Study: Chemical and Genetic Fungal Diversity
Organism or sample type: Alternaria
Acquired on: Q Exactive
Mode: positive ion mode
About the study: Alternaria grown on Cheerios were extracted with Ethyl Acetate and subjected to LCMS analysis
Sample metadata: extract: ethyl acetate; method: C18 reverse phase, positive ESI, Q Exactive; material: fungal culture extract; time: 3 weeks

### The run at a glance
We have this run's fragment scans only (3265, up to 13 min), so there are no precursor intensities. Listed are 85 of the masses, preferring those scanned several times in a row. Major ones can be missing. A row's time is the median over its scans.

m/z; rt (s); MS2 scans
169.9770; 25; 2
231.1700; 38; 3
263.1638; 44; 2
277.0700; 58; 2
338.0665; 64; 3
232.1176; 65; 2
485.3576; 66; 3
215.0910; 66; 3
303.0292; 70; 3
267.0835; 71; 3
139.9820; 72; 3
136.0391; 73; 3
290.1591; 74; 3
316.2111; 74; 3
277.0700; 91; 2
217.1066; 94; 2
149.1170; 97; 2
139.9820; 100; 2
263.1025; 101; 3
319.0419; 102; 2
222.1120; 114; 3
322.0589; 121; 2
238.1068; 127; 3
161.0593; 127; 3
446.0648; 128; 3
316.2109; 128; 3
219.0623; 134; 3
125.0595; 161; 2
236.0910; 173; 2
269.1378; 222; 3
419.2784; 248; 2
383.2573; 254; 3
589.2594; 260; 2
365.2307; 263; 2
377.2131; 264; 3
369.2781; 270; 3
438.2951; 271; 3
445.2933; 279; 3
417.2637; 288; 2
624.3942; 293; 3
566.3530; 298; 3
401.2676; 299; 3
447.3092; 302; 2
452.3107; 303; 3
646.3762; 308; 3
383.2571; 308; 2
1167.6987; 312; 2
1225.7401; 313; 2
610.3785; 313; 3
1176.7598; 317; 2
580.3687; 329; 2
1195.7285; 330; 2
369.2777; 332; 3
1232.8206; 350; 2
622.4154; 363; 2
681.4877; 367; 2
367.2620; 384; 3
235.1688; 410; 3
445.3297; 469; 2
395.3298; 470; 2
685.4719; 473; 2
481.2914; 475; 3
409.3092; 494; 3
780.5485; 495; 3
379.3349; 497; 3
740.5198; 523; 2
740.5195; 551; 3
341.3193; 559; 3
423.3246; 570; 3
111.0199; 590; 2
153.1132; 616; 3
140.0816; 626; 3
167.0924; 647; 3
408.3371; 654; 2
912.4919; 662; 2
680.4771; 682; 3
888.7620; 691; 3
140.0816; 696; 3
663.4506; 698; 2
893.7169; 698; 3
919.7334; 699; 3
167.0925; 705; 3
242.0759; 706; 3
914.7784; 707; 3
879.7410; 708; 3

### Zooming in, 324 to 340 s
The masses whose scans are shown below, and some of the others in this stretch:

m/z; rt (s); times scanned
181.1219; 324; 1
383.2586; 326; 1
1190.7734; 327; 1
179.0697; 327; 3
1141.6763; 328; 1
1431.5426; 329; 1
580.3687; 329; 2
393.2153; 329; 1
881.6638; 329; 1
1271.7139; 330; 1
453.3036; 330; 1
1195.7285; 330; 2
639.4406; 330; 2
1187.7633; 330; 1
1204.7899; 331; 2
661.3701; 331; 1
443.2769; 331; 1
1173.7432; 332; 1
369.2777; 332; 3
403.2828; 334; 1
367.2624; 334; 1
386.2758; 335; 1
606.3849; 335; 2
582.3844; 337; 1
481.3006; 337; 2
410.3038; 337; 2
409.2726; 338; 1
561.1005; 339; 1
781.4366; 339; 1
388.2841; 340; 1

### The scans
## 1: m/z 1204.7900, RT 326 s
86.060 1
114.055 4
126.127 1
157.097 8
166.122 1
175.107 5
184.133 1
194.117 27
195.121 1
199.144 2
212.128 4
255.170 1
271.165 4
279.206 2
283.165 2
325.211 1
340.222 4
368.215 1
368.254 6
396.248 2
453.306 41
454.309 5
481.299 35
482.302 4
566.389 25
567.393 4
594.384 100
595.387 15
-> Best ion formula, uncertain: C60H106N11O14+. This ion alone may not settle the call. Much of the strong signal is not assigned to this ion.

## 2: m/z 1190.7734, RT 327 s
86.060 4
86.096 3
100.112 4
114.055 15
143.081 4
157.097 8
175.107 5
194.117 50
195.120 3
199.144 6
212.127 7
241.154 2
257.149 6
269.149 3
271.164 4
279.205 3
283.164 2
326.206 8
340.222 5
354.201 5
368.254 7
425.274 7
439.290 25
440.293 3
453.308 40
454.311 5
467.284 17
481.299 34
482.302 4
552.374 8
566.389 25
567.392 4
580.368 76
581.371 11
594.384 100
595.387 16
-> By mass alone: 157.097 C7H13N2O2+, 114.055 C5H8NO2+.

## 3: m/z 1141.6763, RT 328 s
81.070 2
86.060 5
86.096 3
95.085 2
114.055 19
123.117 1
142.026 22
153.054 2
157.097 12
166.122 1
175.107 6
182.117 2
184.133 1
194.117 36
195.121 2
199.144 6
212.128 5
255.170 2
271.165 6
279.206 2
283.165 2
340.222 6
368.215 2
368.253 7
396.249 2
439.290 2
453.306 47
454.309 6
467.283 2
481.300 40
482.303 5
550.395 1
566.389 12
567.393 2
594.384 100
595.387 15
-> By mass alone: 157.097 C7H13N2O2+, 114.055 C5H8NO2+, 86.060 C4H8NO+.

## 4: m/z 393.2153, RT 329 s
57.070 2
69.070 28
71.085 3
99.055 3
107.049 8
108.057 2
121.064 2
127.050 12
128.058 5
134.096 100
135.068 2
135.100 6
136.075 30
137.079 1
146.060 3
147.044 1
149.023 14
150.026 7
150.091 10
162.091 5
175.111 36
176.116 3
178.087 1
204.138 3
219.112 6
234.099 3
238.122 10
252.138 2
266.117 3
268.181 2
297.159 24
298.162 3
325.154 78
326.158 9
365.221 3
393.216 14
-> [M+H]+ of C24H28N2O3; probably Alternarizine A, CC(C)=CCOc1ccc(CC2NC(=O)C(Cc3ccccc3)N(C)C2=O)cc1 or a near isomer. Estimated probability 0.72. Likely class: Carboxylic acids and derivatives.
Peak formulas, by exact mass:
- 393.216 = C24H29N2O3+ (precursor)
- 325.154 = C19H21N2O3+
- 297.159 = C18H21N2O2+
- 238.122 = C16H16NO+
- 219.112 = C12H15N2O2+
- 175.111 = C12H15O+
- 162.091 = C10H12NO+
- 150.091 = C9H12NO+
- 149.023 = C8H5O3+
- 136.075 = C8H10NO+
- 134.096 = C9H12N+
- 127.050 = C5H7N2O2+
- 107.049 = C7H7O+
- 69.070 = C5H9+

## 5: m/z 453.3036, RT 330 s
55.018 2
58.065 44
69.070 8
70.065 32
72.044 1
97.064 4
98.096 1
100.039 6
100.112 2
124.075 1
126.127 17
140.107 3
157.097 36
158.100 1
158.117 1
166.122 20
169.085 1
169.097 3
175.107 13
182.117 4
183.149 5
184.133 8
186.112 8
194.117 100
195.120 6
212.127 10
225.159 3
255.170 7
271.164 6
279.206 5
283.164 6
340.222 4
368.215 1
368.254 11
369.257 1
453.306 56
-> By mass alone: 166.122 C10H16NO+, 157.097 C7H13N2O2+, 126.127 C8H16N+, 100.039 C4H6NO2+, 70.065 C4H8N+, 69.070 C5H9+, 58.065 C3H8N+.

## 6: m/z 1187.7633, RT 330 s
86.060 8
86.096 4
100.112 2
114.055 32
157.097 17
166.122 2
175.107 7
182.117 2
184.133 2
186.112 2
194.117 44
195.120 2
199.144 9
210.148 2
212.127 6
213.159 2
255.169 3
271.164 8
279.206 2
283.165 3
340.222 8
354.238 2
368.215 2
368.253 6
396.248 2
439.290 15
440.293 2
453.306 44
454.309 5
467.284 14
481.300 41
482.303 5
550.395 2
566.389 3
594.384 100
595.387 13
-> Best ion formula, uncertain: C60H103N10O14+. Estimated probability 0.81.
Peak formulas, by exact mass:
- 340.222 = C17H30N3O4+
- 271.164 = C13H23N2O4+
- 212.127 = C11H18NO3+
- 199.144 = C10H19N2O2+
- 194.117 = C11H16NO2+
- 175.107 = C7H15N2O3+
- 157.097 = C7H13N2O2+
- 114.055 = C5H8NO2+
- 86.060 = C4H8NO+

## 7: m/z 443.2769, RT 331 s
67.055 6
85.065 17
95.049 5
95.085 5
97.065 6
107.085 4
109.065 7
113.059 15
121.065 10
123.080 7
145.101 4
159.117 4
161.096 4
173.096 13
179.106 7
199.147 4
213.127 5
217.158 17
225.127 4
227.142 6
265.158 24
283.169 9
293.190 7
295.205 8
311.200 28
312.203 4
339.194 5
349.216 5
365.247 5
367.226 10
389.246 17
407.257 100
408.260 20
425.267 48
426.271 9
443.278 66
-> Ion C27H39O5+, likely [M+H]+ of C27H38O5; structure open. Estimated probability 0.83.
Peak formulas, by exact mass:
- 443.278 = C27H39O5+ (precursor)
- 425.267 = C27H37O4+
- 407.257 = C27H35O3+
- 389.246 = C27H33O2+
- 367.226 = C24H31O3+
- 365.247 = C25H33O2+
- 349.216 = C24H29O2+
- 339.194 = C22H27O3+
- 311.200 = C21H27O2+
- 295.205 = C21H27O+
- 293.190 = C21H25O+
- 283.169 = C19H23O2+
- 265.158 = C19H21O+
- 227.142 = C16H19O+
- 225.127 = C16H17O+
- 217.158 = C15H21O+
- 213.127 = C15H17O+
- 199.147 = C15H19+
- 179.106 = C11H15O2+
- 173.096 = C12H13O+
- 161.096 = C11H13O+
- 159.117 = C12H15+
- 145.101 = C11H13+
- 123.080 = C8H11O+
- 121.065 = C8H9O+
- 113.059 = C6H9O2+
- 109.065 = C7H9O+
- 107.085 = C8H11+
- 97.065 = C6H9O+
- 95.085 = C7H11+
- 95.049 = C6H7O+
- 85.065 = C5H9O+
- 67.055 = C5H7+
Candidates for C27H38O5 [M+H]+, with the chance of each:
- CC1CCC2(OC1)OC1CC3C4CC=C5CC(=O)CCC5(C)C4CC(=O)C3(C)C1(O)C2C, p=0.13
- not listed, p=0.87

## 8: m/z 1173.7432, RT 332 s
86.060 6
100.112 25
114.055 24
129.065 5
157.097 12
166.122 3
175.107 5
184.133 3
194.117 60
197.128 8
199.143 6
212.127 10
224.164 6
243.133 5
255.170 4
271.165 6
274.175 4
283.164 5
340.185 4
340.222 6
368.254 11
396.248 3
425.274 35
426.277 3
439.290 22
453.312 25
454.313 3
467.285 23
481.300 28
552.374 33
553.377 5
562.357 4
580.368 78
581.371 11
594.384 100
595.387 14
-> By mass alone: 157.097 C7H13N2O2+, 129.065 C5H9N2O2+, 114.055 C5H8NO2+, 100.112 C6H14N+, 86.060 C4H8NO+.

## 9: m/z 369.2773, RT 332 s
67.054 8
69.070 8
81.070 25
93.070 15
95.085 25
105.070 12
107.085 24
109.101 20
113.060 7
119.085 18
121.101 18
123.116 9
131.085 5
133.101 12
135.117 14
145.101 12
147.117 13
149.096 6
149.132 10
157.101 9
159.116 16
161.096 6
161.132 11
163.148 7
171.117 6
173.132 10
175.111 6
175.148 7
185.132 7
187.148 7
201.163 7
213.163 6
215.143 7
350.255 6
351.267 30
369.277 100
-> Ion formula C25H37O2+; adduct and structure open. Estimated probability 1.00.
Peak formulas, by exact mass:
- 369.277 = C25H37O2+ (precursor)
- 351.267 = C25H35O+
- 215.143 = C15H19O+
- 213.163 = C16H21+
- 201.163 = C15H21+
- 187.148 = C14H19+
- 185.132 = C14H17+
- 175.148 = C13H19+
- 175.111 = C12H15O+
- 173.132 = C13H17+
- 171.117 = C13H15+
- 163.148 = C12H19+
- 161.132 = C12H17+
- 161.096 = C11H13O+
- 159.116 = C12H15+
- 157.101 = C12H13+
- 149.132 = C11H17+
- 149.096 = C10H13O+
- 147.117 = C11H15+
- 145.101 = C11H13+
- 135.117 = C10H15+
- 133.101 = C10H13+
- 131.085 = C10H11+
- 123.116 = C9H15+
- 121.101 = C9H13+
- 119.085 = C9H11+
- 113.060 = C6H9O2+
- 109.101 = C8H13+
- 107.085 = C8H11+
- 105.070 = C8H9+
- 95.085 = C7H11+
- 93.070 = C7H9+
- 81.070 = C6H9+
- 69.070 = C5H9+
- 67.054 = C5H7+

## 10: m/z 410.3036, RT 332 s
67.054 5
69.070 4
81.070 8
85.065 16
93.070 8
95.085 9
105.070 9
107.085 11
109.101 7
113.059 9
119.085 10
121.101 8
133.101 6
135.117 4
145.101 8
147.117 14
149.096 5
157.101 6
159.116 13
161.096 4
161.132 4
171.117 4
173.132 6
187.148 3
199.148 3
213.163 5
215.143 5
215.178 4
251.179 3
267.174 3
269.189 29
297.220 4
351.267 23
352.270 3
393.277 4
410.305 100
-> Ion formula C27H40NO2+; adduct and structure open. Estimated probability 0.93.
Peak formulas, by exact mass:
- 410.305 = C27H40NO2+ (precursor)
- 393.277 = C27H37O2+
- 351.267 = C25H35O+
- 297.220 = C21H29O+
- 269.189 = C19H25O+
- 267.174 = C19H23O+
- 251.179 = C19H23+
- 215.178 = C16H23+
- 215.143 = C15H19O+
- 213.163 = C16H21+
- 199.148 = C15H19+
- 187.148 = C14H19+
- 173.132 = C13H17+
- 171.117 = C13H15+
- 161.132 = C12H17+
- 161.096 = C11H13O+
- 159.116 = C12H15+
- 157.101 = C12H13+
- 149.096 = C10H13O+
- 147.117 = C11H15+
- 145.101 = C11H13+
- 135.117 = C10H15+
- 133.101 = C10H13+
- 121.101 = C9H13+
- 119.085 = C9H11+
- 113.059 = C6H9O2+
- 109.101 = C8H13+
- 107.085 = C8H11+
- 105.070 = C8H9+
- 95.085 = C7H11+
- 93.070 = C7H9+
- 85.065 = C5H9O+
- 81.070 = C6H9+
- 69.070 = C5H9+
- 67.054 = C5H7+

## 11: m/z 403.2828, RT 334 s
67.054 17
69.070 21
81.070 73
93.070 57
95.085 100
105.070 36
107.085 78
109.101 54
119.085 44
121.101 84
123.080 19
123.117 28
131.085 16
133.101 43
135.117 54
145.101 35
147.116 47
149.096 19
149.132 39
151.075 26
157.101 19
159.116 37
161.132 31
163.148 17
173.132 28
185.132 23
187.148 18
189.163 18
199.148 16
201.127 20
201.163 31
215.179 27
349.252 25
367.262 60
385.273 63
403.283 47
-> [M+H]+ of C25H38O4; best candidate, uncertain: terpestacin, CC1=CCC2(C)C(=O)C(O)=C(C(C)CO)C2CC=C(C)C(O)CCC(C)=CCC1. Estimated probability 0.51.
Peak formulas, by exact mass:
- 403.283 = C25H39O4+ (precursor)
- 385.273 = C25H37O3+
- 367.262 = C25H35O2+
- 349.252 = C25H33O+
- 215.179 = C16H23+
- 201.163 = C15H21+
- 201.127 = C14H17O+
- 199.148 = C15H19+
- 189.163 = C14H21+
- 187.148 = C14H19+
- 185.132 = C14H17+
- 173.132 = C13H17+
- 163.148 = C12H19+
- 161.132 = C12H17+
- 159.116 = C12H15+
- 157.101 = C12H13+
- 151.075 = C9H11O2+
- 149.132 = C11H17+
- 149.096 = C10H13O+
- 147.116 = C11H15+
- 145.101 = C11H13+
- 135.117 = C10H15+
- 133.101 = C10H13+
- 131.085 = C10H11+
- 123.117 = C9H15+
- 123.080 = C8H11O+
- 121.101 = C9H13+
- 119.085 = C9H11+
- 109.101 = C8H13+
- 107.085 = C8H11+
- 105.070 = C8H9+
- 95.085 = C7H11+
- 93.070 = C7H9+
- 81.070 = C6H9+
- 69.070 = C5H9+
- 67.054 = C5H7+
Candidates for C25H38O4 [M+H]+, with the chance of each:
- terpestacin, CC1=CCC2(C)C(=O)C(O)=C(C(C)CO)C2CC=C(C)C(O)CCC(C)=CCC1, p=0.51
- not listed, p=0.49

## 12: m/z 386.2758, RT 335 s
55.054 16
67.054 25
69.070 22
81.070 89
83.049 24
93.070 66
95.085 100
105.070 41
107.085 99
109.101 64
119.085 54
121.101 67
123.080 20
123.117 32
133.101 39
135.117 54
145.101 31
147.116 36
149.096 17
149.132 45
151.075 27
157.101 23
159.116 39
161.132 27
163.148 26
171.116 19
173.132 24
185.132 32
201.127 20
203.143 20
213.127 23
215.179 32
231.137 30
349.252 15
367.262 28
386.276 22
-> Best ion formula, uncertain: C25H37O3+. What was isolated is the M+1 isotope of that ion. Estimated probability 0.56.

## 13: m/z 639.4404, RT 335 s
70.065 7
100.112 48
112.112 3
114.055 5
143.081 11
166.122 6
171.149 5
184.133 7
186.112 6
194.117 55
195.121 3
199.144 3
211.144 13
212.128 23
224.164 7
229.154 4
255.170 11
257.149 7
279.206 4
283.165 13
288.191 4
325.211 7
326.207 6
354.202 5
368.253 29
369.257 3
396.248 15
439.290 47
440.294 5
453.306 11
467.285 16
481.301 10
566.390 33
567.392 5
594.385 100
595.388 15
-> Losses from the precursor: C2H7N to 594.385. By mass alone: 166.122 C10H16NO+, 143.081 C6H11N2O2+, 100.112 C6H14N+, 70.065 C4H8N+.

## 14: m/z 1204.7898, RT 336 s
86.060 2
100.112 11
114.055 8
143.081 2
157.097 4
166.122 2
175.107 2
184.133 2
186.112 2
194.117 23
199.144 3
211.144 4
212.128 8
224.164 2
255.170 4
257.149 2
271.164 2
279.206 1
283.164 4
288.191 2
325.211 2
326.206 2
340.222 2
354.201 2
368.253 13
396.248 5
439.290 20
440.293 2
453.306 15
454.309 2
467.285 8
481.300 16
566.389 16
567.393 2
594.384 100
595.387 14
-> Best ion formula, uncertain: C60H106N11O14+. This ion alone may not settle the call. Much of the strong signal is not assigned to this ion.

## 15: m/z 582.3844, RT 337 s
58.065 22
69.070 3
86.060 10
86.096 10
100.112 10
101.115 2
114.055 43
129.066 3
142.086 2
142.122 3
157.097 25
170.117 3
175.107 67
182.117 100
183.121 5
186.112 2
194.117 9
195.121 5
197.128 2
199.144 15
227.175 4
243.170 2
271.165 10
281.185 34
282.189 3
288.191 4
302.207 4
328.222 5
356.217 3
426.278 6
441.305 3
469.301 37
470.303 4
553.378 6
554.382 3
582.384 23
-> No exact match. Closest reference: Destruxin B1, CCC(C)C1NC(=O)C2CCCCN2C(=O)C(CC(C)C)OC(=O)CCNC(=O)C(C)N(C)C(=O)C(C(C)C)N(C)C1=O ([M+H]+ 608.4018), shifted by -26.0157 (-C2H2). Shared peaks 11, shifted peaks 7. So [M+H]+ of C29H51N5O7. The scaffold is a hypothesis.
Peak formulas, by exact mass:
- 582.384 = C29H52N5O7+ (precursor)
- 469.301 = C23H41N4O6+
- 441.305 = C22H41N4O5+
- 328.222 = C16H30N3O4+
- 288.191 = C13H26N3O4+
- 271.165 = C13H23N2O4+
- 243.170 = C12H23N2O3+
- 199.144 = C10H19N2O2+
- 182.117 = C10H16NO2+
- 175.107 = C7H15N2O3+
- 157.097 = C7H13N2O2+
- 114.055 = C5H8NO2+
- 86.096 = C5H12N+
- 86.060 = C4H8NO+
- 58.065 = C3H8N+

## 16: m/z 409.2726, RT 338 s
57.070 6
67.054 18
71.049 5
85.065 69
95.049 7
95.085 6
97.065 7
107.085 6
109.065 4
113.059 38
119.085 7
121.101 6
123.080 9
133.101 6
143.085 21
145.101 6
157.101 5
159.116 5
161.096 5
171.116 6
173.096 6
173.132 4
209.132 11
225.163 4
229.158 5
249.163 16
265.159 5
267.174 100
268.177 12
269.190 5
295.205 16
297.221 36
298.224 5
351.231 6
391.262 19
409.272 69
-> Best ion formula, uncertain: C27H37O3+. Estimated probability 0.55.
Peak formulas, by exact mass:
- 409.272 = C27H37O3+ (precursor)
- 391.262 = C27H35O2+
- 351.231 = C24H31O2+
- 297.221 = C21H29O+
- 295.205 = C21H27O+
- 269.190 = C19H25O+
- 267.174 = C19H23O+
- 265.159 = C19H21O+
- 249.163 = C19H21+
- 229.158 = C16H21O+
- 225.163 = C17H21+
- 209.132 = C16H17+
- 173.132 = C13H17+
- 173.096 = C12H13O+
- 171.116 = C13H15+
- 161.096 = C11H13O+
- 159.116 = C12H15+
- 157.101 = C12H13+
- 145.101 = C11H13+
- 143.085 = C11H11+
- 133.101 = C10H13+
- 123.080 = C8H11O+
- 121.101 = C9H13+
- 119.085 = C9H11+
- 113.059 = C6H9O2+
- 109.065 = C7H9O+
- 107.085 = C8H11+
- 97.065 = C6H9O+
- 95.085 = C7H11+
- 95.049 = C6H7O+
- 85.065 = C5H9O+
- 71.049 = C4H7O+
- 67.054 = C5H7+
- 57.070 = C4H9+

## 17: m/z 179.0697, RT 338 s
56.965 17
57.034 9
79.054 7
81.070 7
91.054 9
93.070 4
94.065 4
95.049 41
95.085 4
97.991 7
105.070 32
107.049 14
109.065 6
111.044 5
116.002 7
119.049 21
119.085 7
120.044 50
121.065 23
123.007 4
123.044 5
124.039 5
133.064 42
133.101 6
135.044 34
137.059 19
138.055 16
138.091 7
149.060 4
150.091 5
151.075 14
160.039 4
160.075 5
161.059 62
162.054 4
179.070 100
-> Ion C10H11O3+, likely [M+H]+ of C10H10O3; structure open. Estimated probability 0.88.
Peak formulas, by exact mass:
- 179.070 = C10H11O3+ (precursor)
- 161.059 = C10H9O2+
- 151.075 = C9H11O2+
- 149.060 = C9H9O2+
- 137.059 = C8H9O2+
- 135.044 = C8H7O2+
- 133.064 = C9H9O+
- 123.044 = C7H7O2+
- 121.065 = C8H9O+
- 119.049 = C8H7O+
- 111.044 = C6H7O2+
- 109.065 = C7H9O+
- 107.049 = C7H7O+
- 105.070 = C8H9+
- 95.085 = C7H11+
- 95.049 = C6H7O+
- 93.070 = C7H9+
- 91.054 = C7H7+
- 81.070 = C6H9+
- 79.054 = C6H7+
- 57.034 = C3H5O+

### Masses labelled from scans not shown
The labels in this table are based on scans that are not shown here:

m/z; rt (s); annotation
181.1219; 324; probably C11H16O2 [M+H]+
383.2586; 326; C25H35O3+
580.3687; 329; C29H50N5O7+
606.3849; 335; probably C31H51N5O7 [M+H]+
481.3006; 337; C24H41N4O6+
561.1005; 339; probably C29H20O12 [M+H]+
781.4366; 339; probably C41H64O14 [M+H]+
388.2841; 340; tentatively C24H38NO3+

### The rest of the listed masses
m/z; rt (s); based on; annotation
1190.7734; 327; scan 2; not assigned
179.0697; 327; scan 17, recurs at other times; probably C10H10O3 [M+H]+ (perhaps background, or a peak's tail)
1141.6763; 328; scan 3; not assigned
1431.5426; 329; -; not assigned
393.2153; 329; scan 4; likely Alternarizine A or an isomer, C24H28N2O3 [M+H]+
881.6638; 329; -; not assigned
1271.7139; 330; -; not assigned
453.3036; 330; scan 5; not assigned
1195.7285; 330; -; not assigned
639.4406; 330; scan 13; not assigned
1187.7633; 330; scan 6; tentatively C60H103N10O14+
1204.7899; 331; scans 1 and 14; tentatively C60H106N11O14+ (the spectrum may be mixed)
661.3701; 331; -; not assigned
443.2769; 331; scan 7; probably C27H38O5 [M+H]+
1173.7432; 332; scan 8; not assigned
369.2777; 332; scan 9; C25H37O2+
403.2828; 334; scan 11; tentatively terpestacin, C25H38O4 [M+H]+
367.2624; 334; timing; probably [M+H-2H2O]+ of the molecule that gives 403.2828 (tentatively terpestacin)
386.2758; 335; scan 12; perhaps an isotope peak of C25H37O3+
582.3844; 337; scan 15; probably C29H51N5O7 [M+H]+
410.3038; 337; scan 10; C27H40NO2+
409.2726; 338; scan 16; tentatively C27H37O3+

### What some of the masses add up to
- At 334 s, 2 masses probably come from one molecule, tentatively terpestacin (C25H38O4): 403.2828 [M+H]+ and 367.2624 [M+H-2H2O]+.